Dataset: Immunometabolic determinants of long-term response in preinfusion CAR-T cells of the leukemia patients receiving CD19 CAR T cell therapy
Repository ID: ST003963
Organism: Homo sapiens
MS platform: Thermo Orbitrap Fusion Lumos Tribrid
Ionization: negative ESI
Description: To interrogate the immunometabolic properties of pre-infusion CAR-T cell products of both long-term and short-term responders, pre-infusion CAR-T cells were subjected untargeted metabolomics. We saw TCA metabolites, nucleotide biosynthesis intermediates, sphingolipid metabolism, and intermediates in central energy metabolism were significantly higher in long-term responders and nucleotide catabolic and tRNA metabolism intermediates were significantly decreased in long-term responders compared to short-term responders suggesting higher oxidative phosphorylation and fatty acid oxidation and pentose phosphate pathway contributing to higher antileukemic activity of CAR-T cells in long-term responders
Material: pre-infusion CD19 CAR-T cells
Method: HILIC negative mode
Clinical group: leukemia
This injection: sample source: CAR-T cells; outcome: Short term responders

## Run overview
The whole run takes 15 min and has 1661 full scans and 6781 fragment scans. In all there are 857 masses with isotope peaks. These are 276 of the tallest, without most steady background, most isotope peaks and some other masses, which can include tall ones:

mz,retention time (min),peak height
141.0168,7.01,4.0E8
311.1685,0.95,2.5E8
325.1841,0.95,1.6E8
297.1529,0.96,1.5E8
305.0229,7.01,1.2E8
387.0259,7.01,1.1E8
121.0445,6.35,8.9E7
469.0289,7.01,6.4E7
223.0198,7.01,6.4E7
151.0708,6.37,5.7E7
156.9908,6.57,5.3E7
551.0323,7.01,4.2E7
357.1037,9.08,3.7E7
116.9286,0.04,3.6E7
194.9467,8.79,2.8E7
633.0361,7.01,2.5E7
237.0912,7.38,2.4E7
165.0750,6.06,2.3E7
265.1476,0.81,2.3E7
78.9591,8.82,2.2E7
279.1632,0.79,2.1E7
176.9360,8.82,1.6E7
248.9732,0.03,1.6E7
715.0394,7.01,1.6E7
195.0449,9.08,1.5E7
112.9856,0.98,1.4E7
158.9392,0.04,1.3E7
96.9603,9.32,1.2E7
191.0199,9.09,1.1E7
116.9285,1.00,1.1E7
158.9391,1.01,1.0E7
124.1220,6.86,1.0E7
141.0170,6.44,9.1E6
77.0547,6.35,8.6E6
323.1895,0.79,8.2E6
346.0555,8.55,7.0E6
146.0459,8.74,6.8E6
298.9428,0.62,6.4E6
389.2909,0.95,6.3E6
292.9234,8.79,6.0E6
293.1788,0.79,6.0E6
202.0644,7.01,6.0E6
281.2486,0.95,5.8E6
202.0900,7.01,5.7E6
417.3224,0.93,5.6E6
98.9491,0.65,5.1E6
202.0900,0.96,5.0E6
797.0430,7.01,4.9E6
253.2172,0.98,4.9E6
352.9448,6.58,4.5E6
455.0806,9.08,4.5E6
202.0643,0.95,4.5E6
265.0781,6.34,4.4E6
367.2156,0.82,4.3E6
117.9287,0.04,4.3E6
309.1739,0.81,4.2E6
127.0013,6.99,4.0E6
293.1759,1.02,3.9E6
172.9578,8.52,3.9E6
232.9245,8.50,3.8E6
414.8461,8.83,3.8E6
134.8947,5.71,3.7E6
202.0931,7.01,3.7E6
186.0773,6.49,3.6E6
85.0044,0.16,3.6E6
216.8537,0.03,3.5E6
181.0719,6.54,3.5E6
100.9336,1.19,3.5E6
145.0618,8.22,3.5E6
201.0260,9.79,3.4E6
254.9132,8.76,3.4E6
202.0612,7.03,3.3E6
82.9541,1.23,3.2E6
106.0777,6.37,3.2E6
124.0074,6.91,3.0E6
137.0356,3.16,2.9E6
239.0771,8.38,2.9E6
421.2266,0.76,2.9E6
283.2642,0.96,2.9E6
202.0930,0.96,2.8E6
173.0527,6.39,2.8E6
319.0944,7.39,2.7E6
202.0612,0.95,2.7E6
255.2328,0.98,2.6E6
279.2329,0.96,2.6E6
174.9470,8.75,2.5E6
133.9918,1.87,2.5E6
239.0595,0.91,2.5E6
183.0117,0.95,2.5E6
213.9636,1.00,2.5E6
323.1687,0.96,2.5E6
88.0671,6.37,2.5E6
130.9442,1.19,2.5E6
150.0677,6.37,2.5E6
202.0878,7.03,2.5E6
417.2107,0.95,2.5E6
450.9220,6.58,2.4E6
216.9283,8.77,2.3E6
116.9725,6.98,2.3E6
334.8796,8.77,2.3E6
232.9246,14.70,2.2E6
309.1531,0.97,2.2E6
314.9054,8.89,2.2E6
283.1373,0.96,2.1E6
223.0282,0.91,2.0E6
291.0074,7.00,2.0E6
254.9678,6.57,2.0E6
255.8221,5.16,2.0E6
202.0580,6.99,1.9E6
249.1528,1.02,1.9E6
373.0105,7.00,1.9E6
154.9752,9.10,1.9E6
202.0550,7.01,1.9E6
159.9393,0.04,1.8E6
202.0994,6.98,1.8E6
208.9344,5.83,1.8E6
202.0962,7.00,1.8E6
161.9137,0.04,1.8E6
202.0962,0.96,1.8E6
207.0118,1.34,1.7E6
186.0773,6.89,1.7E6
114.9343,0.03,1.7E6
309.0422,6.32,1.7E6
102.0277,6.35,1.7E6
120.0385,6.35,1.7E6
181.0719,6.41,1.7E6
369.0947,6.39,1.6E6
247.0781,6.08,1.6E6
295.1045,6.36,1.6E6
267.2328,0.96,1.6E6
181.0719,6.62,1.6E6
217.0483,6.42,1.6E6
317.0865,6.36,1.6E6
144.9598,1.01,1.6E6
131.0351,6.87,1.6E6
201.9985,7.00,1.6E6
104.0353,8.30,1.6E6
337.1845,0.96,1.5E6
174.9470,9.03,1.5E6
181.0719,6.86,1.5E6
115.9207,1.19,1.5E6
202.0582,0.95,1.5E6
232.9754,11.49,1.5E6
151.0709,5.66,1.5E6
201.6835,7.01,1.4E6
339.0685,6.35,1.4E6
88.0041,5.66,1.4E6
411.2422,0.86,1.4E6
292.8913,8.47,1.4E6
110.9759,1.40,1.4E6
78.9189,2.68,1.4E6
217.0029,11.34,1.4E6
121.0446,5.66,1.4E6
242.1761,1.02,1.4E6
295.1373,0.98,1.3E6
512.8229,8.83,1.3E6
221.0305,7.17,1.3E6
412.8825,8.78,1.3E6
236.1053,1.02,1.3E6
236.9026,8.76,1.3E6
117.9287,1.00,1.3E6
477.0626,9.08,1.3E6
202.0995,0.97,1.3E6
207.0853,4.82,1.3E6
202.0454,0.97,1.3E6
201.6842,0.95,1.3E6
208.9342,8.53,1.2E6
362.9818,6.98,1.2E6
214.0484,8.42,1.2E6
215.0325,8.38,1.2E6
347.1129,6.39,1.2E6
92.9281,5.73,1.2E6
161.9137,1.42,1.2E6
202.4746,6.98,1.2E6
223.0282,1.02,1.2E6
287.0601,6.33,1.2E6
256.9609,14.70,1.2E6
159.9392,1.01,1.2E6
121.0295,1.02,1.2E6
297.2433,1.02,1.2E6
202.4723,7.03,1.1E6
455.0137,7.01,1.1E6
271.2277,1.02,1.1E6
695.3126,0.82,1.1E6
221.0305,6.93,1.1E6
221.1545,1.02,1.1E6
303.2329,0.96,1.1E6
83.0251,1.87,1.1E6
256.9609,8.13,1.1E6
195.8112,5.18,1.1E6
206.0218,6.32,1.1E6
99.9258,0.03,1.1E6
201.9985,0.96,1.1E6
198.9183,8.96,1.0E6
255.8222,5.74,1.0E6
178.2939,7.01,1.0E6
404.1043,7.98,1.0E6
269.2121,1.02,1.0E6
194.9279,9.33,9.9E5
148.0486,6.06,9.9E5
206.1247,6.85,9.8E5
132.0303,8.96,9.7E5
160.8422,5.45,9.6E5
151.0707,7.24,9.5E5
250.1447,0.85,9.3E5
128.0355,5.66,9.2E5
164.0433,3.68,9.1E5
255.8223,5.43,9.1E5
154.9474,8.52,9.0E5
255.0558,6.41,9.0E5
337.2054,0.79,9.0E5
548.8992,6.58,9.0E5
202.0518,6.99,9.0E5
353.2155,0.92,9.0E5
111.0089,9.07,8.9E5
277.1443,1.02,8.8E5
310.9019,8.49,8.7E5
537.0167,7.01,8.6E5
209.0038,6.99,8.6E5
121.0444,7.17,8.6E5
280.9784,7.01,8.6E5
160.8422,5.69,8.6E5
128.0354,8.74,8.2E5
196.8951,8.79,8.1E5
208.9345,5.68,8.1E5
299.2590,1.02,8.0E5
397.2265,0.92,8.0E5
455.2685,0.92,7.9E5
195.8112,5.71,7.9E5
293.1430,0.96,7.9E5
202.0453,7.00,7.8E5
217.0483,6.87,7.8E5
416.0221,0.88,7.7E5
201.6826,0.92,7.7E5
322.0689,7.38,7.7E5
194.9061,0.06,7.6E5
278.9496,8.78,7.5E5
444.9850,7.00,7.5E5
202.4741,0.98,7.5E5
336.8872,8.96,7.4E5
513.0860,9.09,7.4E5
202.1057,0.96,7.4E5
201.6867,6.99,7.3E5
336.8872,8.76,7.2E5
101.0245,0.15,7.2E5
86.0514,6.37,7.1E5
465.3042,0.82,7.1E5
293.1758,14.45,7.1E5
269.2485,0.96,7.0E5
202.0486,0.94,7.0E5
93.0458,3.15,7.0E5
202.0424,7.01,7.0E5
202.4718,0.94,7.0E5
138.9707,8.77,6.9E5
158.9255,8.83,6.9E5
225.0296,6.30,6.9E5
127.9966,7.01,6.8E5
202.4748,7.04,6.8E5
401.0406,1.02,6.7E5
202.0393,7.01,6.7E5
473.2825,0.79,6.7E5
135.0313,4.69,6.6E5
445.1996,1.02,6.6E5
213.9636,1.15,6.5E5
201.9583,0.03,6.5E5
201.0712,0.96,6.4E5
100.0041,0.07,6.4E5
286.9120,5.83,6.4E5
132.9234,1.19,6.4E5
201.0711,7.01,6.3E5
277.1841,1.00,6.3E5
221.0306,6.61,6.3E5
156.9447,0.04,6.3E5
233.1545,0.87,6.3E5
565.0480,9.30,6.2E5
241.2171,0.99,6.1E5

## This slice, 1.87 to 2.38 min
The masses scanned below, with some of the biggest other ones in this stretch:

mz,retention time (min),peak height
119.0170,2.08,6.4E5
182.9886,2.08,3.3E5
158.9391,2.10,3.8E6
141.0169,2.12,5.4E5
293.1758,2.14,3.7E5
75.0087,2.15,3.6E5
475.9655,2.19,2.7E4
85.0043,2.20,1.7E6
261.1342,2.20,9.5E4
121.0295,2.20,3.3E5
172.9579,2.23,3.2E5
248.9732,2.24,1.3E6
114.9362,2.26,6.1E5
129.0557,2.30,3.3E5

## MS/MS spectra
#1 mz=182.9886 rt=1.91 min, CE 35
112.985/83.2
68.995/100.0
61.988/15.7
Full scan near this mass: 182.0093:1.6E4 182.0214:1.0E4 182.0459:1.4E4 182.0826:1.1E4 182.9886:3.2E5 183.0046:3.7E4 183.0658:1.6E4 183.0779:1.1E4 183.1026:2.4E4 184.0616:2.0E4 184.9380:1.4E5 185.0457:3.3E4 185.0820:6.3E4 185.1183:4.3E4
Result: The ion is C3HF6O2-. Likely class: Organooxygen compounds.
Peaks: m/z 112.985 C2F3O2- (CHF3 lost); m/z 68.995 CF3-

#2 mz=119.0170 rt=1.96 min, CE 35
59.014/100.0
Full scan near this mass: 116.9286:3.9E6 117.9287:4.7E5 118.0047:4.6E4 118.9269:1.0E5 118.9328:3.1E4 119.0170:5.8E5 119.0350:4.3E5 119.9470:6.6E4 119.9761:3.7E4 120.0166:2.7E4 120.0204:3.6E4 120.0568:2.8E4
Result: Ion C4H7O2S-, likely [M-H]- of C4H8O2S; structure open. The spectrum may be mixed.
Structure candidates for C4H8O2S [M-H]-, most likely first: 0.21 3-(Methylthio)propionic acid, CSCCC(=O)O; 0.03 2-sulfanylethyl acetate, CC(=O)OCCS; 0.76 none of these
Peaks: m/z 59.014 C2H3O2- (C2H4S lost)

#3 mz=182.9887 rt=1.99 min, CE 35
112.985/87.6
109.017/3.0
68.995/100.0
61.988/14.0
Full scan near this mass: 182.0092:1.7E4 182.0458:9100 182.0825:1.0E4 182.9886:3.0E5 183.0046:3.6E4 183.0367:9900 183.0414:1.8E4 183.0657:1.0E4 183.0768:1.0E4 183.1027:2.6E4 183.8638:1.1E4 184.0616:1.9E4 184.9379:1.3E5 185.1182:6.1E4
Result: The ion is C3HF6O2-. Likely class: Organooxygen compounds.
Peaks: m/z 112.985 C2F3O2- (CHF3 lost); m/z 68.995 CF3-

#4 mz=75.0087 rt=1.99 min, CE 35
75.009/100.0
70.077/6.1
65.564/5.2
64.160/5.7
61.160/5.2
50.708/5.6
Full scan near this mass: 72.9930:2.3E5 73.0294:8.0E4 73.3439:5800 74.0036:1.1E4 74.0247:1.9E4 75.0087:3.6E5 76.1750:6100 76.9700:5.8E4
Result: The ion is C2H3O3-. This scan alone may not settle the call.

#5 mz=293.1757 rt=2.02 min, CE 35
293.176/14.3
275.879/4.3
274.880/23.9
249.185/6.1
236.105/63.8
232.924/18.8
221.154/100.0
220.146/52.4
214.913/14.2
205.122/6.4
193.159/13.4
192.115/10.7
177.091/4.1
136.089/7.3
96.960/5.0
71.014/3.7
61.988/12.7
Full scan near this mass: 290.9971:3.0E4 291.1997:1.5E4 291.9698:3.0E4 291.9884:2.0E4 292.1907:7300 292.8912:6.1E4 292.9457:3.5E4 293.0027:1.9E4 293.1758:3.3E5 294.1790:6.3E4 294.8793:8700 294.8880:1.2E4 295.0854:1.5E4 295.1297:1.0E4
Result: The ion is C17H25O4-. Likely class: Prenol lipids.
Peaks: m/z 293.176 C17H25O4- (precursor); m/z 249.185 C16H25O2- (CO2 lost); m/z 236.105 C13H16O4-•; m/z 221.154 C14H21O2- (C3H4O2 lost); m/z 220.146 C14H20O2-•; m/z 205.122 C13H17O2- (C4H8O2 lost); m/z 193.159 C13H21O-; m/z 192.115 C12H16O2-•; m/z 177.091 C11H13O2-

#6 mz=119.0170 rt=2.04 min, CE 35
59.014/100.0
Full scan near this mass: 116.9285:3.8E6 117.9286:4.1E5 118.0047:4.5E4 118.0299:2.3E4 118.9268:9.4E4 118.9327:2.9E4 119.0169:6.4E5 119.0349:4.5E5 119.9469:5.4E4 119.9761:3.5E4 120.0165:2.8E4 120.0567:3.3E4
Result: Ion C4H7O2S-, likely [M-H]- of C4H8O2S; structure open.
Structure candidates for C4H8O2S [M-H]-, most likely first: 0.21 3-(Methylthio)propionic acid, CSCCC(=O)O; 0.03 2-sulfanylethyl acetate, CC(=O)OCCS; 0.76 none of these
Peaks: m/z 59.014 C2H3O2- (C2H4S lost)

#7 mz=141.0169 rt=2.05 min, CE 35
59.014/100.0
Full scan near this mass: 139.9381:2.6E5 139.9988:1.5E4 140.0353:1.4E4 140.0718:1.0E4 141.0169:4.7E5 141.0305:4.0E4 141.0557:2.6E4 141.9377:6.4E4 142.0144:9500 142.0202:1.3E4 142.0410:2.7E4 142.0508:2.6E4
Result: Ion C4H6NaO4-, likely [M+Na-2H]- of C4H8O4; structure open. This ion alone may not settle the call.
Peaks: m/z 59.014 C2H3O2- (C2H3NaO2 lost)

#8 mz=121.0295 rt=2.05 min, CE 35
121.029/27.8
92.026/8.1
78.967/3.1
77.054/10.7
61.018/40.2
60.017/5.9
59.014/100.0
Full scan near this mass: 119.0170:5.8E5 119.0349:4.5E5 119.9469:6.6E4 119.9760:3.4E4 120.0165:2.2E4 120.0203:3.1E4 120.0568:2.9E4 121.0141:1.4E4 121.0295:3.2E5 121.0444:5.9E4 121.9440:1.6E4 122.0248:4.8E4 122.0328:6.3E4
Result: Ion C7H5O2-, likely [M-H]- of C7H6O2; structure open.

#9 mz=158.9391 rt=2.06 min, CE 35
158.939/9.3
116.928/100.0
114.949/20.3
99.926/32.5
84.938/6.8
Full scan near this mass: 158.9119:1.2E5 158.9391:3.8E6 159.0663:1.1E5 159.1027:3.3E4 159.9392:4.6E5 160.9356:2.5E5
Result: Reads as inorganic or metal-containing ion.

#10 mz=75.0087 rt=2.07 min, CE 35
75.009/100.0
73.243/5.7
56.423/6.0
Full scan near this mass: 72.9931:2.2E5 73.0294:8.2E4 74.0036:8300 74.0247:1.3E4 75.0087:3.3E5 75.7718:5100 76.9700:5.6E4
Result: The ion is C2H3O3-. This scan alone may not settle the call.

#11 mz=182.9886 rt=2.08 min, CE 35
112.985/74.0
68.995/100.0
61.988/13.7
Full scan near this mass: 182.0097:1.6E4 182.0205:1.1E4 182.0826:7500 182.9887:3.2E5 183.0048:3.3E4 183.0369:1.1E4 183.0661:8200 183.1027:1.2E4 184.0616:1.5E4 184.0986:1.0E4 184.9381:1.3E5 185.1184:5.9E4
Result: The ion is C3HF6O2-. Likely class: Organooxygen compounds.
Peaks: m/z 112.985 C2F3O2- (CHF3 lost); m/z 68.995 CF3-

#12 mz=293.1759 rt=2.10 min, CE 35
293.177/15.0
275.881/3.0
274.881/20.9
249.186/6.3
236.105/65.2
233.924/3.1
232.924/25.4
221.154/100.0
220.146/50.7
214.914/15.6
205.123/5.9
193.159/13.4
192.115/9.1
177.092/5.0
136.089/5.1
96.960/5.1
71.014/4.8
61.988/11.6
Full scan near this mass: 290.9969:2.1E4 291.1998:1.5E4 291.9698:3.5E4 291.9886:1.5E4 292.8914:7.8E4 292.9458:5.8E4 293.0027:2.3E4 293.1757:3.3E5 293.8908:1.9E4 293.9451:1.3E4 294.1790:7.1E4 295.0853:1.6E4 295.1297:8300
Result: The ion is C17H25O4-. Likely class: Prenol lipids.
Peaks: m/z 293.177 C17H25O4- (precursor); m/z 249.186 C16H25O2- (CO2 lost); m/z 236.105 C13H16O4-•; m/z 221.154 C14H21O2- (C3H4O2 lost); m/z 220.146 C14H20O2-•; m/z 205.123 C13H17O2- (C4H8O2 lost); m/z 193.159 C13H21O-; m/z 177.092 C11H13O2-; m/z 71.014 C3H3O2-

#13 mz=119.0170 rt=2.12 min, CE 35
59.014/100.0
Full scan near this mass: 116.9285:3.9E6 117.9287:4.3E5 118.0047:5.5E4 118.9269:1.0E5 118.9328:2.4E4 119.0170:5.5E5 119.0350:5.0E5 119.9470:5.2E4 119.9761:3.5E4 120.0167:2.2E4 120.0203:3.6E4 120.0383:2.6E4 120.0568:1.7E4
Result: Ion C4H7O2S-, likely [M-H]- of C4H8O2S; structure open. The spectrum may be mixed.
Structure candidates for C4H8O2S [M-H]-, most likely first: 0.21 3-(Methylthio)propionic acid, CSCCC(=O)O; 0.03 2-sulfanylethyl acetate, CC(=O)OCCS; 0.76 none of these
Peaks: m/z 59.014 C2H3O2- (C2H4S lost)

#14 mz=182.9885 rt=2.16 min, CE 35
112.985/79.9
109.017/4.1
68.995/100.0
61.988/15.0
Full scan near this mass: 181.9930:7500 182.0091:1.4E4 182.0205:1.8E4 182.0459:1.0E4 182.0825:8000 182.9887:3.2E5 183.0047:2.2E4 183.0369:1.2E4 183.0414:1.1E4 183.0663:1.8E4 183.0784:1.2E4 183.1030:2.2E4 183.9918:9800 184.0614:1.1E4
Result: The ion is C3HF6O2-. Likely class: Organooxygen compounds.
Peaks: m/z 112.985 C2F3O2- (CHF3 lost); m/z 68.995 CF3-

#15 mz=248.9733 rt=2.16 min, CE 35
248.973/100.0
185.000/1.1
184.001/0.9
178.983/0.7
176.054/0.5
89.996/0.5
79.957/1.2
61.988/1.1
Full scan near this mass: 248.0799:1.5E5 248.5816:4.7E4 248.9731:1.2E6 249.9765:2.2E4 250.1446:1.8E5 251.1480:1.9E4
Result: Reads as inorganic or metal-containing ion. This scan alone may not settle the call.

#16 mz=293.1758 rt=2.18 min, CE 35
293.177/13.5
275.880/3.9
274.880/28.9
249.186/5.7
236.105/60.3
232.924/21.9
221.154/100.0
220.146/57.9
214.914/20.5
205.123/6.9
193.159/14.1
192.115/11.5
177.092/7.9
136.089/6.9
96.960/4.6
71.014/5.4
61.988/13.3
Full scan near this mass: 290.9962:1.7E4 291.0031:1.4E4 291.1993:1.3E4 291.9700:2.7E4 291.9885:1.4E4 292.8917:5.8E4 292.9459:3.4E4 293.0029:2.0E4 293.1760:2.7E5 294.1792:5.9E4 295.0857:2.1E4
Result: The ion is C17H25O4-. Likely class: Prenol lipids.
Peaks: m/z 293.177 C17H25O4- (precursor); m/z 249.186 C16H25O2- (CO2 lost); m/z 236.105 C13H16O4-•; m/z 221.154 C14H21O2- (C3H4O2 lost); m/z 220.146 C14H20O2-•; m/z 205.123 C13H17O2- (C4H8O2 lost); m/z 193.159 C13H21O-; m/z 192.115 C12H16O2-•; m/z 177.092 C11H13O2-; m/z 71.014 C3H3O2-

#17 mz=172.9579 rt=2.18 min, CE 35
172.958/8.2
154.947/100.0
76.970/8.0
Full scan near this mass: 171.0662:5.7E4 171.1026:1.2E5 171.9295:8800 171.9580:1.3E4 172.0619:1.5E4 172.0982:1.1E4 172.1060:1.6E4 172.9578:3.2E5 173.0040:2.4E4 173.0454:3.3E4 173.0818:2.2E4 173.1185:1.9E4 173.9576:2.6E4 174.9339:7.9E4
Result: Reads as inorganic or metal-containing ion.

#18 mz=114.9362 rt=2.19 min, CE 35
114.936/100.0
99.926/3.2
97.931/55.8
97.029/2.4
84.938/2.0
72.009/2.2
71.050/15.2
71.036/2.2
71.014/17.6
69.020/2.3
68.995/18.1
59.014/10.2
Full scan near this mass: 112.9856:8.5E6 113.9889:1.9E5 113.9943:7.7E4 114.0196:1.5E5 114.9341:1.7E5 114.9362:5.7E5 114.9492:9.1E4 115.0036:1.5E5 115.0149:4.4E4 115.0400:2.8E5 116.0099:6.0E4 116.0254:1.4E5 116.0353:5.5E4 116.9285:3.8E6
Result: No confident match or formula. The spectrum may be mixed.

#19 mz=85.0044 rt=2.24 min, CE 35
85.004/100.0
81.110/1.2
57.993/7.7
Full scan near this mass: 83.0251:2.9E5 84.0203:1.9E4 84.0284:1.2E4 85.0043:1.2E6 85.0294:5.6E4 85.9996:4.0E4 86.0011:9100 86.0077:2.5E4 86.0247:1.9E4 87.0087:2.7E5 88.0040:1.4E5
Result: Ion C2HN2O2-, likely [M-H]- of C2H2N2O2; structure open.
Peaks: m/z 85.004 C2HN2O2- (precursor); m/z 57.993 CNO2- (HCN lost)

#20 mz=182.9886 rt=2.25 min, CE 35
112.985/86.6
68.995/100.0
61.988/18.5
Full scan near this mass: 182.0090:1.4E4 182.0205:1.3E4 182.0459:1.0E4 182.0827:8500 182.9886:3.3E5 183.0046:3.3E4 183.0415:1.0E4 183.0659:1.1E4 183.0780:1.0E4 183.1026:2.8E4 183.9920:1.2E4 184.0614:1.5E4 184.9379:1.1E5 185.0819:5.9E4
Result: The ion is C3HF6O2-. Likely class: Organooxygen compounds.
Peaks: m/z 112.985 C2F3O2- (CHF3 lost); m/z 68.995 CF3-

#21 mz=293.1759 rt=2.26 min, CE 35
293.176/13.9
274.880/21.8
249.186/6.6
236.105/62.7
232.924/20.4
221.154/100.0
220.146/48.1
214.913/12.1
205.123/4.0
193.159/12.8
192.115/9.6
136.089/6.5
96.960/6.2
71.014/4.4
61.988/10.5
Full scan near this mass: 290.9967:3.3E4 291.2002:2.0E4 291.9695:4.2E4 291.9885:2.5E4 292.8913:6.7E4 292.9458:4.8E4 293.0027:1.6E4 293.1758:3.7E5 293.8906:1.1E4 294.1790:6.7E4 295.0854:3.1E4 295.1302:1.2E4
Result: The ion is C17H25O4-. Likely class: Prenol lipids.
Peaks: m/z 293.176 C17H25O4- (precursor); m/z 249.186 C16H25O2- (CO2 lost); m/z 236.105 C13H16O4-•; m/z 221.154 C14H21O2- (C3H4O2 lost); m/z 220.146 C14H20O2-•; m/z 193.159 C13H21O-; m/z 71.014 C3H3O2-

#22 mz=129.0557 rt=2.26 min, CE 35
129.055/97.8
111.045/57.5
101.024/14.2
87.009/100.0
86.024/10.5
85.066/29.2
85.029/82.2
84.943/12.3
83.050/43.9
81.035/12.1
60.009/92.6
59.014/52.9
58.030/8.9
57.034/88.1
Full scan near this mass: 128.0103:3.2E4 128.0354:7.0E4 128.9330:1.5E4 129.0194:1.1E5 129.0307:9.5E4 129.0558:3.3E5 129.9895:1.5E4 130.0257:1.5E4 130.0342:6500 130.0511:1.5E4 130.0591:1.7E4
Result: The ion is C6H9O3-.
Peaks: m/z 129.055 C6H9O3- (precursor); m/z 111.045 C6H7O2- (H2O lost); m/z 101.024 C4H5O3- (C2H4 lost); m/z 87.009 C3H3O3- (C3H6 lost); m/z 85.066 C5H9O- (CO2 lost); m/z 85.029 C4H5O2- (C2H4O lost); m/z 83.050 C5H7O- (CH2O2 lost); m/z 81.035 C5H5O- (CH4O2 lost); m/z 59.014 C2H3O2- (C4H6O lost); m/z 57.034 C3H5O- (C3H4O2 lost)

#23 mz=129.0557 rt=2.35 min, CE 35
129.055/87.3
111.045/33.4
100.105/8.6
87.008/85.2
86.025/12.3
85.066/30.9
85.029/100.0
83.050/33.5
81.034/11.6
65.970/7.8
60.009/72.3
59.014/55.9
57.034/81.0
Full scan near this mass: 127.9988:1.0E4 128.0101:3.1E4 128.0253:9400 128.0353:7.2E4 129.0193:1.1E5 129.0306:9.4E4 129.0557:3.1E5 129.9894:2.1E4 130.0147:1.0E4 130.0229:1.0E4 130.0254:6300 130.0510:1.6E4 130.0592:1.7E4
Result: The ion is C6H9O3-.
Peaks: m/z 129.055 C6H9O3- (precursor); m/z 111.045 C6H7O2- (H2O lost); m/z 87.008 C3H3O3- (C3H6 lost); m/z 85.066 C5H9O- (CO2 lost); m/z 85.029 C4H5O2- (C2H4O lost); m/z 83.050 C5H7O- (CH2O2 lost); m/z 81.034 C5H5O- (CH4O2 lost); m/z 59.014 C2H3O2- (C4H6O lost); m/z 57.034 C3H5O- (C3H4O2 lost)

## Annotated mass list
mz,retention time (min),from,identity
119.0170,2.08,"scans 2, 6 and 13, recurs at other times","probably C4H8O2S [M-H]- (the spectrum may be mixed) (perhaps background, or a peak's tail)"
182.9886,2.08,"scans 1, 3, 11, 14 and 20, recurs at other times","C3HF6O2- (perhaps background, or a peak's tail)"
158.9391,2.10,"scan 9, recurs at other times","probably an inorganic or metal-containing ion (perhaps background, or a peak's tail)"
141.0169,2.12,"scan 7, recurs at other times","probably C4H8O4 [M+Na-2H]- (perhaps background, or a peak's tail)"
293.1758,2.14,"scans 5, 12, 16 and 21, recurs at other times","C17H25O4- (perhaps background, or a peak's tail)"
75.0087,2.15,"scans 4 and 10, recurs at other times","probably C2H3O3- (perhaps background, or a peak's tail)"
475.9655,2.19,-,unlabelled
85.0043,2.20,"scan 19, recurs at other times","probably C2H2N2O2 [M-H]- (perhaps background, or a peak's tail)"
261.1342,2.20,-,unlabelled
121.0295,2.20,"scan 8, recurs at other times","probably C7H6O2 [M-H]- (perhaps background, or a peak's tail)"
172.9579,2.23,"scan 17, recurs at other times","probably an inorganic or metal-containing ion (perhaps background, or a peak's tail)"
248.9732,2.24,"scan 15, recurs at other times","probably an inorganic or metal-containing ion (perhaps background, or a peak's tail)"
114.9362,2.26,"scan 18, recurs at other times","unlabelled (perhaps background, or a peak's tail)"
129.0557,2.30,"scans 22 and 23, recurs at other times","C6H9O3- (perhaps background, or a peak's tail)"